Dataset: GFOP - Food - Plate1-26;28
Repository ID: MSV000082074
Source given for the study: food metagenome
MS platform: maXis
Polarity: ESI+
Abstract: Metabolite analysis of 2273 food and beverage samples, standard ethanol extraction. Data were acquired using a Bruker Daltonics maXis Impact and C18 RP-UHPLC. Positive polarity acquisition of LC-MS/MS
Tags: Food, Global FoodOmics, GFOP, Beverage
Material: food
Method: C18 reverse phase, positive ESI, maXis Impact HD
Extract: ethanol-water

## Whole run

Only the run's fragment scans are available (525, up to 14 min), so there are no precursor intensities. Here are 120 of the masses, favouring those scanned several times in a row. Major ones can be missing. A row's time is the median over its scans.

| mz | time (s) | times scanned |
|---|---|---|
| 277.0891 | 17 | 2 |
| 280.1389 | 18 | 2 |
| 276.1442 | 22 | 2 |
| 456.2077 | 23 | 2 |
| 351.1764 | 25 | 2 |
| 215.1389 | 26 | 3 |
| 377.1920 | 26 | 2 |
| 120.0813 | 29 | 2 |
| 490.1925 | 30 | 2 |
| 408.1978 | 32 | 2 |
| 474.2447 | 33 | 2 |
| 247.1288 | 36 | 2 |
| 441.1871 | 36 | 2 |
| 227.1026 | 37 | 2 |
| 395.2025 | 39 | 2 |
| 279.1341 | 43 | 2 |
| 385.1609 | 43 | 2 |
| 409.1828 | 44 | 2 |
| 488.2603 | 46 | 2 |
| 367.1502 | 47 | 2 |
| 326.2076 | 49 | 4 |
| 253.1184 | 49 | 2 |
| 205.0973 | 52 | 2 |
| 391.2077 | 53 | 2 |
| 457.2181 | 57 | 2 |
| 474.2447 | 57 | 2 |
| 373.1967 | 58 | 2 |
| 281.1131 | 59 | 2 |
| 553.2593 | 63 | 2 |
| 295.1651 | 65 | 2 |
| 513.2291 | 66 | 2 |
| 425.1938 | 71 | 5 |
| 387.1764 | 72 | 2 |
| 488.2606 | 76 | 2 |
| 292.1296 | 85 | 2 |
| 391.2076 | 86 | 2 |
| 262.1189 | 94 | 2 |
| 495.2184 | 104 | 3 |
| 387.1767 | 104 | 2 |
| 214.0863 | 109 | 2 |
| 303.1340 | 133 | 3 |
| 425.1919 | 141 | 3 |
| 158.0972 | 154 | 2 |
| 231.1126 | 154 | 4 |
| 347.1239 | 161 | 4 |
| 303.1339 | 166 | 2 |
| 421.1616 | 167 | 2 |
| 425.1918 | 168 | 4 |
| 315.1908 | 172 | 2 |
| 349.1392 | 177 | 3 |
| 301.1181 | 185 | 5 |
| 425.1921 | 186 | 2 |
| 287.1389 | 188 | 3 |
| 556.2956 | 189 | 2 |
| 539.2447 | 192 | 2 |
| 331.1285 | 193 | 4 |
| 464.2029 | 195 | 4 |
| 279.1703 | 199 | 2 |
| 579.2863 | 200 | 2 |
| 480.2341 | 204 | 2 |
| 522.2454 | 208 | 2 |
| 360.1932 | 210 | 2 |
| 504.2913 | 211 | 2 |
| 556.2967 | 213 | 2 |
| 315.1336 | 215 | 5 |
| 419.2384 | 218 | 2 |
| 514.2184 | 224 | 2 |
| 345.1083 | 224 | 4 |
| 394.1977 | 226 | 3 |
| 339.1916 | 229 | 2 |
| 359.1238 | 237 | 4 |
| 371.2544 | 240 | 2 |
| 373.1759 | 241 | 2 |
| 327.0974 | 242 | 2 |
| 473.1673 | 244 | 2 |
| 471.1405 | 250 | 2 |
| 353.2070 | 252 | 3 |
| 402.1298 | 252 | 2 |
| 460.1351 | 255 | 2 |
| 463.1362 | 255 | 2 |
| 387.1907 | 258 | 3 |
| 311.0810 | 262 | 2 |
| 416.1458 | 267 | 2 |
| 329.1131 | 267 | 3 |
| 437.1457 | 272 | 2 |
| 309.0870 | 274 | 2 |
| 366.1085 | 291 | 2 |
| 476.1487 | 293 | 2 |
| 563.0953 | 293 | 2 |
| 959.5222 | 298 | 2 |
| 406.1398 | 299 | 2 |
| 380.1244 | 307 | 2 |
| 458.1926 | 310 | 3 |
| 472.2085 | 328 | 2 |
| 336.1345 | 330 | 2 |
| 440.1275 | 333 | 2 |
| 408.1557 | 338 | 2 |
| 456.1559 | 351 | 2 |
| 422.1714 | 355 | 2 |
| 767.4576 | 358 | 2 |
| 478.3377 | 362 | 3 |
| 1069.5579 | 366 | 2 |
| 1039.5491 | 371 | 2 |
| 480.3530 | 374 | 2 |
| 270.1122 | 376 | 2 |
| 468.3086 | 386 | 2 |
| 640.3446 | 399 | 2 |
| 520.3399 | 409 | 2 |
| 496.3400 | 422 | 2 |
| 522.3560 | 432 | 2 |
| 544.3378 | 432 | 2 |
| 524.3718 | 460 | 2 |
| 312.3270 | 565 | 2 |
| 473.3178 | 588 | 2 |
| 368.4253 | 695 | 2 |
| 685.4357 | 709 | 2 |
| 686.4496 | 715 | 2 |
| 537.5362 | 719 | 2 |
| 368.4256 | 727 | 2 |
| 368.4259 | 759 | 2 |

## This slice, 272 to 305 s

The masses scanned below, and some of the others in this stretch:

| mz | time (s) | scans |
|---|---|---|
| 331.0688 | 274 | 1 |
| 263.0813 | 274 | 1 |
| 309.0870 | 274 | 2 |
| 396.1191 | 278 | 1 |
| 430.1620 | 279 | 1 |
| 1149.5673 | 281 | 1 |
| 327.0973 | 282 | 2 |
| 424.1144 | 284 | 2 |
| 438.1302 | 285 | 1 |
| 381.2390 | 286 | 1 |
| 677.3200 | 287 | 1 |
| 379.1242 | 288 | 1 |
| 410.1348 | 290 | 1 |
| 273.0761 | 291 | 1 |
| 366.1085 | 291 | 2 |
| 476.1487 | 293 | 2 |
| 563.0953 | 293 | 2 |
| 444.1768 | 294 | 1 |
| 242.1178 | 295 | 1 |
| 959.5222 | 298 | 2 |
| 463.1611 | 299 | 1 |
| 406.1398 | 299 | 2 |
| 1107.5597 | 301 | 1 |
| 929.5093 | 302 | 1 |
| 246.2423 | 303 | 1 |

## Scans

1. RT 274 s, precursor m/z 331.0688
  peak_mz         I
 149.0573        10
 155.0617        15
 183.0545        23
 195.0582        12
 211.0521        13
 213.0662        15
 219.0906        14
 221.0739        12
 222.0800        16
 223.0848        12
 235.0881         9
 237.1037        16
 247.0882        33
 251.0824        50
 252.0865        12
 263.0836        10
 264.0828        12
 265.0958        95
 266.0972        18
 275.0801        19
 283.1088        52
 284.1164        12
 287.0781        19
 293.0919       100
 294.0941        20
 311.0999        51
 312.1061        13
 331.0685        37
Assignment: Ion formula C17H12N2NaO4+; adduct and structure open. Another ion of the same compound would help confirm this. Much of the strong signal is not assigned to this ion.

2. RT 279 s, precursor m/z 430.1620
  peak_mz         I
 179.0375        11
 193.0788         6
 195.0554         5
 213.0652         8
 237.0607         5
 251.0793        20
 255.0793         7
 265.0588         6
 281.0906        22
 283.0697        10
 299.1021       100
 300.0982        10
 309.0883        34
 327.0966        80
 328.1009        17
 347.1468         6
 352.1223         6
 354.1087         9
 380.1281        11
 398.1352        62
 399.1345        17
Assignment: Best ion formula, uncertain: C21H24N3O7+. (p = 0.53).
Annotated peaks: 195.0554 = C12H7N2O+ | 251.0793 = C12H13NO5+• | 281.0906 = C13H15NO6+• | 299.1021 = C16H15N2O4+ | 300.0982 = C15H14N3O4+ | 309.0883 = C17H13N2O4+ | 354.1087 = C18H16N3O5+ loss of C3H8O2 | 398.1352 = C20H20N3O6+ loss of CH4O

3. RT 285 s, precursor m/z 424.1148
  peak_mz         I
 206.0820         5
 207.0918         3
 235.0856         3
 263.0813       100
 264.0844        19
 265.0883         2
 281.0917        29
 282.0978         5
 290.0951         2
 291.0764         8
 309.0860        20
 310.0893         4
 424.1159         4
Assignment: C21H18N3O7+; most likely C21H17N3O7 as [M+H]+. No structure assigned. (p = 0.85).
Annotated peaks: 206.0820 = C11H12NO3+ | 263.0813 = C16H11N2O2+ | 281.0917 = C16H13N2O3+ | 291.0764 = C17H11N2O3+ | 424.1159 = C21H18N3O7+ precursor
Possible structures for C21H17N3O7 [M+H]+ (probability): O=C(O)CC(NC(=O)c1cc2c([nH]c3ccccc32)c(-c2ccc(CO)o2)n1)C(=O)O (in silico) 0.17 | not listed 0.83

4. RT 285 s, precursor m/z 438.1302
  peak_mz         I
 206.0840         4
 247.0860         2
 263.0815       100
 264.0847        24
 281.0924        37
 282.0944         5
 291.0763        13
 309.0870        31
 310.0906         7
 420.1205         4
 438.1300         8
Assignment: C22H20N3O7+; most likely C22H19N3O7 as [M+H]+. No structure assigned. (p = 0.95). Class: Carboxylic acids and derivatives.
Annotated peaks: 263.0815 = C16H11N2O2+ | 281.0924 = C16H13N2O3+ | 291.0763 = C17H11N2O3+ | 309.0870 = C17H13N2O4+ | 438.1300 = C22H20N3O7+ precursor
Possible structures for C22H19N3O7 [M+H]+ (probability): O=C(O)CCC(NC(=O)c1cc2c([nH]c3ccccc32)c(-c2ccc(CO)o2)n1)C(=O)O (in silico) 0.21 | not listed 0.79

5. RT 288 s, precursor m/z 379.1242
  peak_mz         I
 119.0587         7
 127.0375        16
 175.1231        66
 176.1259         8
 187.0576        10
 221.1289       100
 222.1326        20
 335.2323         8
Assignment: Candidate ion formulas, none certain: C19H24ClN2O2S+ 0.18.

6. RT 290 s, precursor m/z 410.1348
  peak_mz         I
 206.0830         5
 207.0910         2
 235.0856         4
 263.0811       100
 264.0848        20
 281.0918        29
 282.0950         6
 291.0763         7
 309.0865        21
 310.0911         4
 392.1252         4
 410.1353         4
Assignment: C21H20N3O6+; most likely C21H19N3O6 as [M+H]+. No structure assigned. (p = 0.95).
Annotated peaks: 263.0811 = C16H11N2O2+ | 281.0918 = C16H13N2O3+ | 291.0763 = C17H11N2O3+ | 309.0865 = C17H13N2O4+ | 392.1252 = C21H18N3O5+ loss of H2O | 410.1353 = C21H20N3O6+ precursor
Possible structures for C21H19N3O6 [M+H]+ (probability): CC(O)C(NC(=O)c1cc2c([nH]c3ccccc32)c(-c2ccc(CO)o2)n1)C(=O)O (in silico) 0.16 | not listed 0.84

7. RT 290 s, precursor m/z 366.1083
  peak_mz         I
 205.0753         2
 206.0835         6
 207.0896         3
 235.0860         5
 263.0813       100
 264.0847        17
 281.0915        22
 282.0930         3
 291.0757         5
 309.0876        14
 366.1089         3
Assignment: C19H16N3O5+; most likely C19H15N3O5 as [M+H]+. No structure assigned. (p = 0.96).
Annotated peaks: 235.0860 = C15H11N2O+ | 263.0813 = C16H11N2O2+ | 281.0915 = C16H13N2O3+ loss of C3H3NO2 | 309.0876 = C17H13N2O4+ loss of C2H3NO | 366.1089 = C19H16N3O5+ precursor
Possible structures for C19H15N3O5 [M+H]+ (probability): O=C(O)CNC(=O)c1cc2c([nH]c3ccccc32)c(-c2ccc(CO)o2)n1 (in silico) 0.18 | not listed 0.82

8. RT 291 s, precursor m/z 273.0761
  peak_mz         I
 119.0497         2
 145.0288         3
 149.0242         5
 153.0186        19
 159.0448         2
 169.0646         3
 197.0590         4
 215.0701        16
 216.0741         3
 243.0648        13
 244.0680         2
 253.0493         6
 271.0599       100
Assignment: C15H13O5+; most likely C15H12O5 as [M+H]+. No structure assigned.

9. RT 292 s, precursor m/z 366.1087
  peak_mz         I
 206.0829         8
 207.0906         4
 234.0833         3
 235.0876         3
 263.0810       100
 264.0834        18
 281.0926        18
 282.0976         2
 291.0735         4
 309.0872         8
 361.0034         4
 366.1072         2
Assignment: C19H16N3O5+; most likely C19H15N3O5 as [M+H]+. No structure assigned. This scan alone may not settle the call. (p = 0.81).
Annotated peaks: 263.0810 = C16H11N2O2+ | 281.0926 = C16H13N2O3+ loss of C3H3NO2 | 309.0872 = C17H13N2O4+ loss of C2H3NO | 366.1072 = C19H16N3O5+ precursor
Possible structures for C19H15N3O5 [M+H]+ (probability): O=C(O)CNC(=O)c1cc2c([nH]c3ccccc32)c(-c2ccc(CO)o2)n1 (in silico) 0.11 | O=C(O)CNC(=O)c1nc(-c2ccc(Oc3ccccc3)cn2)ccc1O 0.09 | not listed 0.80

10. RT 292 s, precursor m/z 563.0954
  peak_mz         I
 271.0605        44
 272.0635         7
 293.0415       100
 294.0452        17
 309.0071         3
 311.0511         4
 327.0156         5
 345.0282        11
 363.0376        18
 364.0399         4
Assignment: Ion formula C30H20NaO10+; adduct and structure open. (p = 0.99). Class: Isoflavonoids.
Annotated peaks: 271.0605 = C15H11O5+ | 293.0415 = C15H10NaO5+

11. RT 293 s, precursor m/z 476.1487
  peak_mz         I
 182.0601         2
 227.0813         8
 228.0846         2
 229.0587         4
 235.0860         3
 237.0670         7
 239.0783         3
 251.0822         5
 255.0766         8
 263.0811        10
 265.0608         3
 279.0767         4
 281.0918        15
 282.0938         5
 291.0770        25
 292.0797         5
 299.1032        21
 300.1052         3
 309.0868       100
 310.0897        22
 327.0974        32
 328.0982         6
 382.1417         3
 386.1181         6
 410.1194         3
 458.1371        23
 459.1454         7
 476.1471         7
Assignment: C22H26N3O7S+; most likely C22H25N3O7S as [M+H]+. No structure assigned. (p = 0.99).
Annotated peaks: 227.0813 = C13H11N2O2+ | 251.0822 = C15H11N2O2+ | 255.0766 = C14H11N2O3+ | 263.0811 = C16H11N2O2+ | 279.0767 = C16H11N2O3+ | 281.0918 = C16H13N2O3+ | 291.0770 = C17H11N2O3+ | 299.1032 = C16H15N2O4+ | 309.0868 = C17H13N2O4+ | 327.0974 = C17H15N2O5+ | 386.1181 = C19H20N3O4S+ loss of C3H6O3 | 476.1471 = C22H26N3O7S+ precursor

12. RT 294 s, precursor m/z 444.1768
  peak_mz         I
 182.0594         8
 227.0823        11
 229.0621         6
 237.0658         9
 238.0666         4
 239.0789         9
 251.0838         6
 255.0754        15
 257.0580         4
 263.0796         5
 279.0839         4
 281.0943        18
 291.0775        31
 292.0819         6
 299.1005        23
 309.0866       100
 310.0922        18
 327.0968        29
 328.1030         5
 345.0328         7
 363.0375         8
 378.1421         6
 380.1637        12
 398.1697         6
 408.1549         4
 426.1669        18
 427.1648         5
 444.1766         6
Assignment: C22H26N3O7+; most likely C22H25N3O7 as [M+H]+. No structure assigned. (p = 0.94). Class: Harmala alkaloids.
Annotated peaks: 182.0594 = C12H8NO+ | 227.0823 = C13H11N2O2+ | 229.0621 = C12H9N2O3+ | 237.0658 = C14H9N2O2+ | 281.0943 = C19H11N3+• | 299.1005 = C13H17NO7+• | 309.0866 = C17H13N2O4+ | 426.1669 = C22H24N3O6+ loss of H2O | 444.1766 = C22H26N3O7+ precursor

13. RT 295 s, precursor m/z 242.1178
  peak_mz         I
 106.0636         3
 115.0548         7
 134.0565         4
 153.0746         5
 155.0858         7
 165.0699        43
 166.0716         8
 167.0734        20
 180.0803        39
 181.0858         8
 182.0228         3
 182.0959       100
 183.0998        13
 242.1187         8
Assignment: C15H16NO2+; most likely C15H15NO2 as [M+H]+. No structure assigned. (p = 0.94).
Annotated peaks: 115.0548 = C9H7+ | 155.0858 = C12H11+ loss of C3H5NO2 | 165.0699 = C13H9+ loss of C2H7NO2 | 167.0734 = C12H9N+• | 180.0803 = C13H10N+ loss of C2H6O2 | 182.0959 = C13H12N+ loss of C2H4O2 | 242.1187 = C15H16NO2+ precursor

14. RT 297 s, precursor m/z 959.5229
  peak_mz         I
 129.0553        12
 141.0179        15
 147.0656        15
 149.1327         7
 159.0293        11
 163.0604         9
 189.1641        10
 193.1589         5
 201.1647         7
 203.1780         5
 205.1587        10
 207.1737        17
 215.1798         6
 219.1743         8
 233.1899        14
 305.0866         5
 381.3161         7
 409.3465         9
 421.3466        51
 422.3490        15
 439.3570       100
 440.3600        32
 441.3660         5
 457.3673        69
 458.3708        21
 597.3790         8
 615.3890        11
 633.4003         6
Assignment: Tentatively CC1OC(OC2C(OC3C(OC4CCC5(C)C(CCC6(C)C5CC=C5C7CC(C)(CO)CC(O)C7(C)CCC56C)C4(C)CO)OC(C(=O)O)C(O)C3O)OC(CO)C(O)C2O)C(O)C(O)C1O or a related isomer (C48H78O19, [M+H]+). (p = 0.53).
Annotated peaks: 129.0553 = C6H9O3+ | 141.0179 = C6H5O4+ | 147.0656 = C6H11O4+ | 149.1327 = C11H17+ | 159.0293 = C6H7O5+ | 163.0604 = C6H11O5+ | 189.1641 = C14H21+ | 193.1589 = C13H21O+ | 201.1647 = C15H21+ | 205.1587 = C14H21O+ | 207.1737 = C14H23O+ | 215.1798 = C16H23+ | 219.1743 = C15H23O+ | 233.1899 = C16H25O+ | 305.0866 = C12H17O9+ | 381.3161 = C27H41O+ | 409.3465 = C29H45O+ | 421.3466 = C30H45O+ | 439.3570 = C30H47O2+ | 457.3673 = C30H49O3+ | 597.3790 = C36H53O7+ | 615.3890 = C36H55O8+ | 633.4003 = C36H57O9+
Possible structures for C48H78O19 [M+H]+ (probability): CC1OC(OC2C(OC3C(OC4CCC5(C)C(CCC6(C)C5CC=C5C7CC(C)(CO)CC(O)C7(C)CCC56C)C4(C)CO)OC(C(=O)O)C(O)C3O)OC(CO)C(O)C2O)C(O)C(O)C1O 0.26 | soyasaponin A3, CC1OC(OC2C(OC3C(OC4CCC5(C)C(CCC6(C)C5CC=C5C7CC(C)(C)C(O)C(O)C7(C)CCC56C)C4(C)CO)OC(C(=O)O)C(O)C3O)OC(CO)C(O)C2O)C(O)C(O)C1O 0.11 | CC1OC(OC2C(OC3C(OC4CCC5(C)C(CCC6(C)C5CC=C5C7CC(C)(CO)C(C)C(O)C7(C)CCC56C)C4CO)OC(C(=O)O)C(O)C3O)OC(CO)C(O)C2O)C(O)C(O)C1O 0.05 | not listed 0.58

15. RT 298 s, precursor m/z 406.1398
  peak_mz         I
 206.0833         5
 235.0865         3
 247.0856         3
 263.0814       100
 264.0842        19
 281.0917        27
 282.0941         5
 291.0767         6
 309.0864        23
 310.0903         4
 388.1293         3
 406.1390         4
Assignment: C22H20N3O5+; most likely C22H19N3O5 as [M+H]+. No structure assigned. (p = 0.98).
Annotated peaks: 263.0814 = C16H11N2O2+ | 281.0917 = C16H13N2O3+ | 291.0767 = C17H11N2O3+ | 406.1390 = C22H20N3O5+ precursor
Possible structures for C22H19N3O5 [M+H]+ (probability): O=C(O)C1CCCN1C(=O)c1cc2c([nH]c3ccccc32)c(-c2ccc(CO)o2)n1 (in silico) 0.21 | not listed 0.79

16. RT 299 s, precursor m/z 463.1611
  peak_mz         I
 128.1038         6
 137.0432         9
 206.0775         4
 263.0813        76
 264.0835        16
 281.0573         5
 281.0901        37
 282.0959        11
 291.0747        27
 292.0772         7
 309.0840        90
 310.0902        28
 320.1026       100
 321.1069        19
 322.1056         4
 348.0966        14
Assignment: C24H23N4O6+; most likely C24H22N4O6 as [M+H]+. No structure assigned. (p = 0.91).
Annotated peaks: 206.0775 = C6H12N3O5+ | 263.0813 = C16H11N2O2+ | 281.0901 = C13H15NO6+• | 291.0747 = C14H13NO6+• | 309.0840 = C12H13N4O6+ | 320.1026 = C18H14N3O3+
Possible structures for C24H22N4O6 [M+H]+ (probability): O=C(NCC(=O)N1CCCC1C(=O)O)c1cc2c([nH]c3ccccc32)c(-c2ccc(CO)o2)n1 (in silico) 0.20 | not listed 0.80

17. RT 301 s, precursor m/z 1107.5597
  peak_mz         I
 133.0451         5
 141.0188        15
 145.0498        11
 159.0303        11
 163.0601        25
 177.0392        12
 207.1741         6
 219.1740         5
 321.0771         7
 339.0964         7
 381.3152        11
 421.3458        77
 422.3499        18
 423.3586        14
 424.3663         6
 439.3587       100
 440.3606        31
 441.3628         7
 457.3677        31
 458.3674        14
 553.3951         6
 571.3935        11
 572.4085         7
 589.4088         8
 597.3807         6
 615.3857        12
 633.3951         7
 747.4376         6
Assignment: Level 3: C53H86O24 | [M+H]+ | CC1(C)CC2C3=CCC4C5(C)CCC(OC6OC(C(=O)O)C(O)C(O)C6OC6OC(CO)C(O)C(O)C6O)C(C)(CO)C5CCC4(C)C3(C)CCC2(C)C(OC2OCC(O)C(OC3OC(CO)C(O)C(O)C3O)C2O)C1O or isomer. (Lipids and lipid-like molecules > Prenol lipids).
Annotated peaks: 141.0188 = C6H5O4+ | 145.0498 = C6H9O4+ | 163.0601 = C6H11O5+ | 219.1740 = C15H23O+ | 321.0771 = C19H13O5+ | 381.3152 = C27H41O+ | 421.3458 = C30H45O+ | 439.3587 = C30H47O2+ | 457.3677 = C30H49O3+

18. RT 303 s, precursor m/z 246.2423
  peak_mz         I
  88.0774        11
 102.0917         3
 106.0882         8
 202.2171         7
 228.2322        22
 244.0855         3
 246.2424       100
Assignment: Ion formula C14H32NO2+; adduct and structure open. (p = 1.00).
Annotated peaks: 202.2171 = C12H28NO+ loss of C2H4O | 228.2322 = C14H30NO+ loss of H2O | 246.2424 = C14H32NO2+ precursor

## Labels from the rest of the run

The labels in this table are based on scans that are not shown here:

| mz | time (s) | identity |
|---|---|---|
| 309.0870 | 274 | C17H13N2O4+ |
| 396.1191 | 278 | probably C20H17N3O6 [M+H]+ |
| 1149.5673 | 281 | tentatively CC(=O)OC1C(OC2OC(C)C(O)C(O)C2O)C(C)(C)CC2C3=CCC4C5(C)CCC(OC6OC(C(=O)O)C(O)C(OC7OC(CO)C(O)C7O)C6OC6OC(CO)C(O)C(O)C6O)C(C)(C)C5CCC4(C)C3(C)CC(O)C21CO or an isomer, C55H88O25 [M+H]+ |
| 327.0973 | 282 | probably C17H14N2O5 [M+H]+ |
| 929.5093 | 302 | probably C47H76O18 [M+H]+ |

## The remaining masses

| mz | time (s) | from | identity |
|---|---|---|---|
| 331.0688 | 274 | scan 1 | probably C17H12N2NaO4+ (the spectrum may be mixed) |
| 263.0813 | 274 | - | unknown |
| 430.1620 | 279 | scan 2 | tentatively C21H24N3O7+ |
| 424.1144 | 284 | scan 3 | probably C21H17N3O7 [M+H]+ |
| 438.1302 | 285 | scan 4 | probably C22H19N3O7 [M+H]+ |
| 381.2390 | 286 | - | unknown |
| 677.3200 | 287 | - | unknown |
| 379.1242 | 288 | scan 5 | unknown |
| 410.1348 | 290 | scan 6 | probably C21H19N3O6 [M+H]+ |
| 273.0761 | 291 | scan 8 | probably C15H12O5 [M+H]+ |
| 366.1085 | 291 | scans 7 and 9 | probably C19H15N3O5 [M+H]+ |
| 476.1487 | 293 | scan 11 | probably C22H25N3O7S [M+H]+ |
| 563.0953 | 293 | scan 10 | C30H20NaO10+ |
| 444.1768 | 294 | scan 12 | probably C22H25N3O7 [M+H]+ |
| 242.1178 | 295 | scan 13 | probably C15H15NO2 [M+H]+ |
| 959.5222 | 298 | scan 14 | tentatively CC1OC(OC2C(OC3C(OC4CCC5(C)C(CCC6(C)C5CC=C5C7CC(C)(CO)CC(O)C7(C)CCC56C)C4(C)CO)OC(C(=O)O)C(O)C3O)OC(CO)C(O)C2O)C(O)C(O)C1O or an isomer, C48H78O19 [M+H]+ |
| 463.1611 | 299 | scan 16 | probably C24H22N4O6 [M+H]+ |
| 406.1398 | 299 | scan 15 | probably C22H19N3O5 [M+H]+ |
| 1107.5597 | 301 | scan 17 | tentatively CC1(C)CC2C3=CCC4C5(C)CCC(OC6OC(C(=O)O)C(O)C(O)C6OC6OC(CO)C(O)C(O)C6O)C(C)(CO)C5CCC4(C)C3(C)CCC2(C)C(OC2OCC(O)C(OC3OC(CO)C(O)C(O)C3O)C2O)C1O or an isomer, C53H86O24 [M+H]+ |
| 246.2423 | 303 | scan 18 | C14H32NO2+ |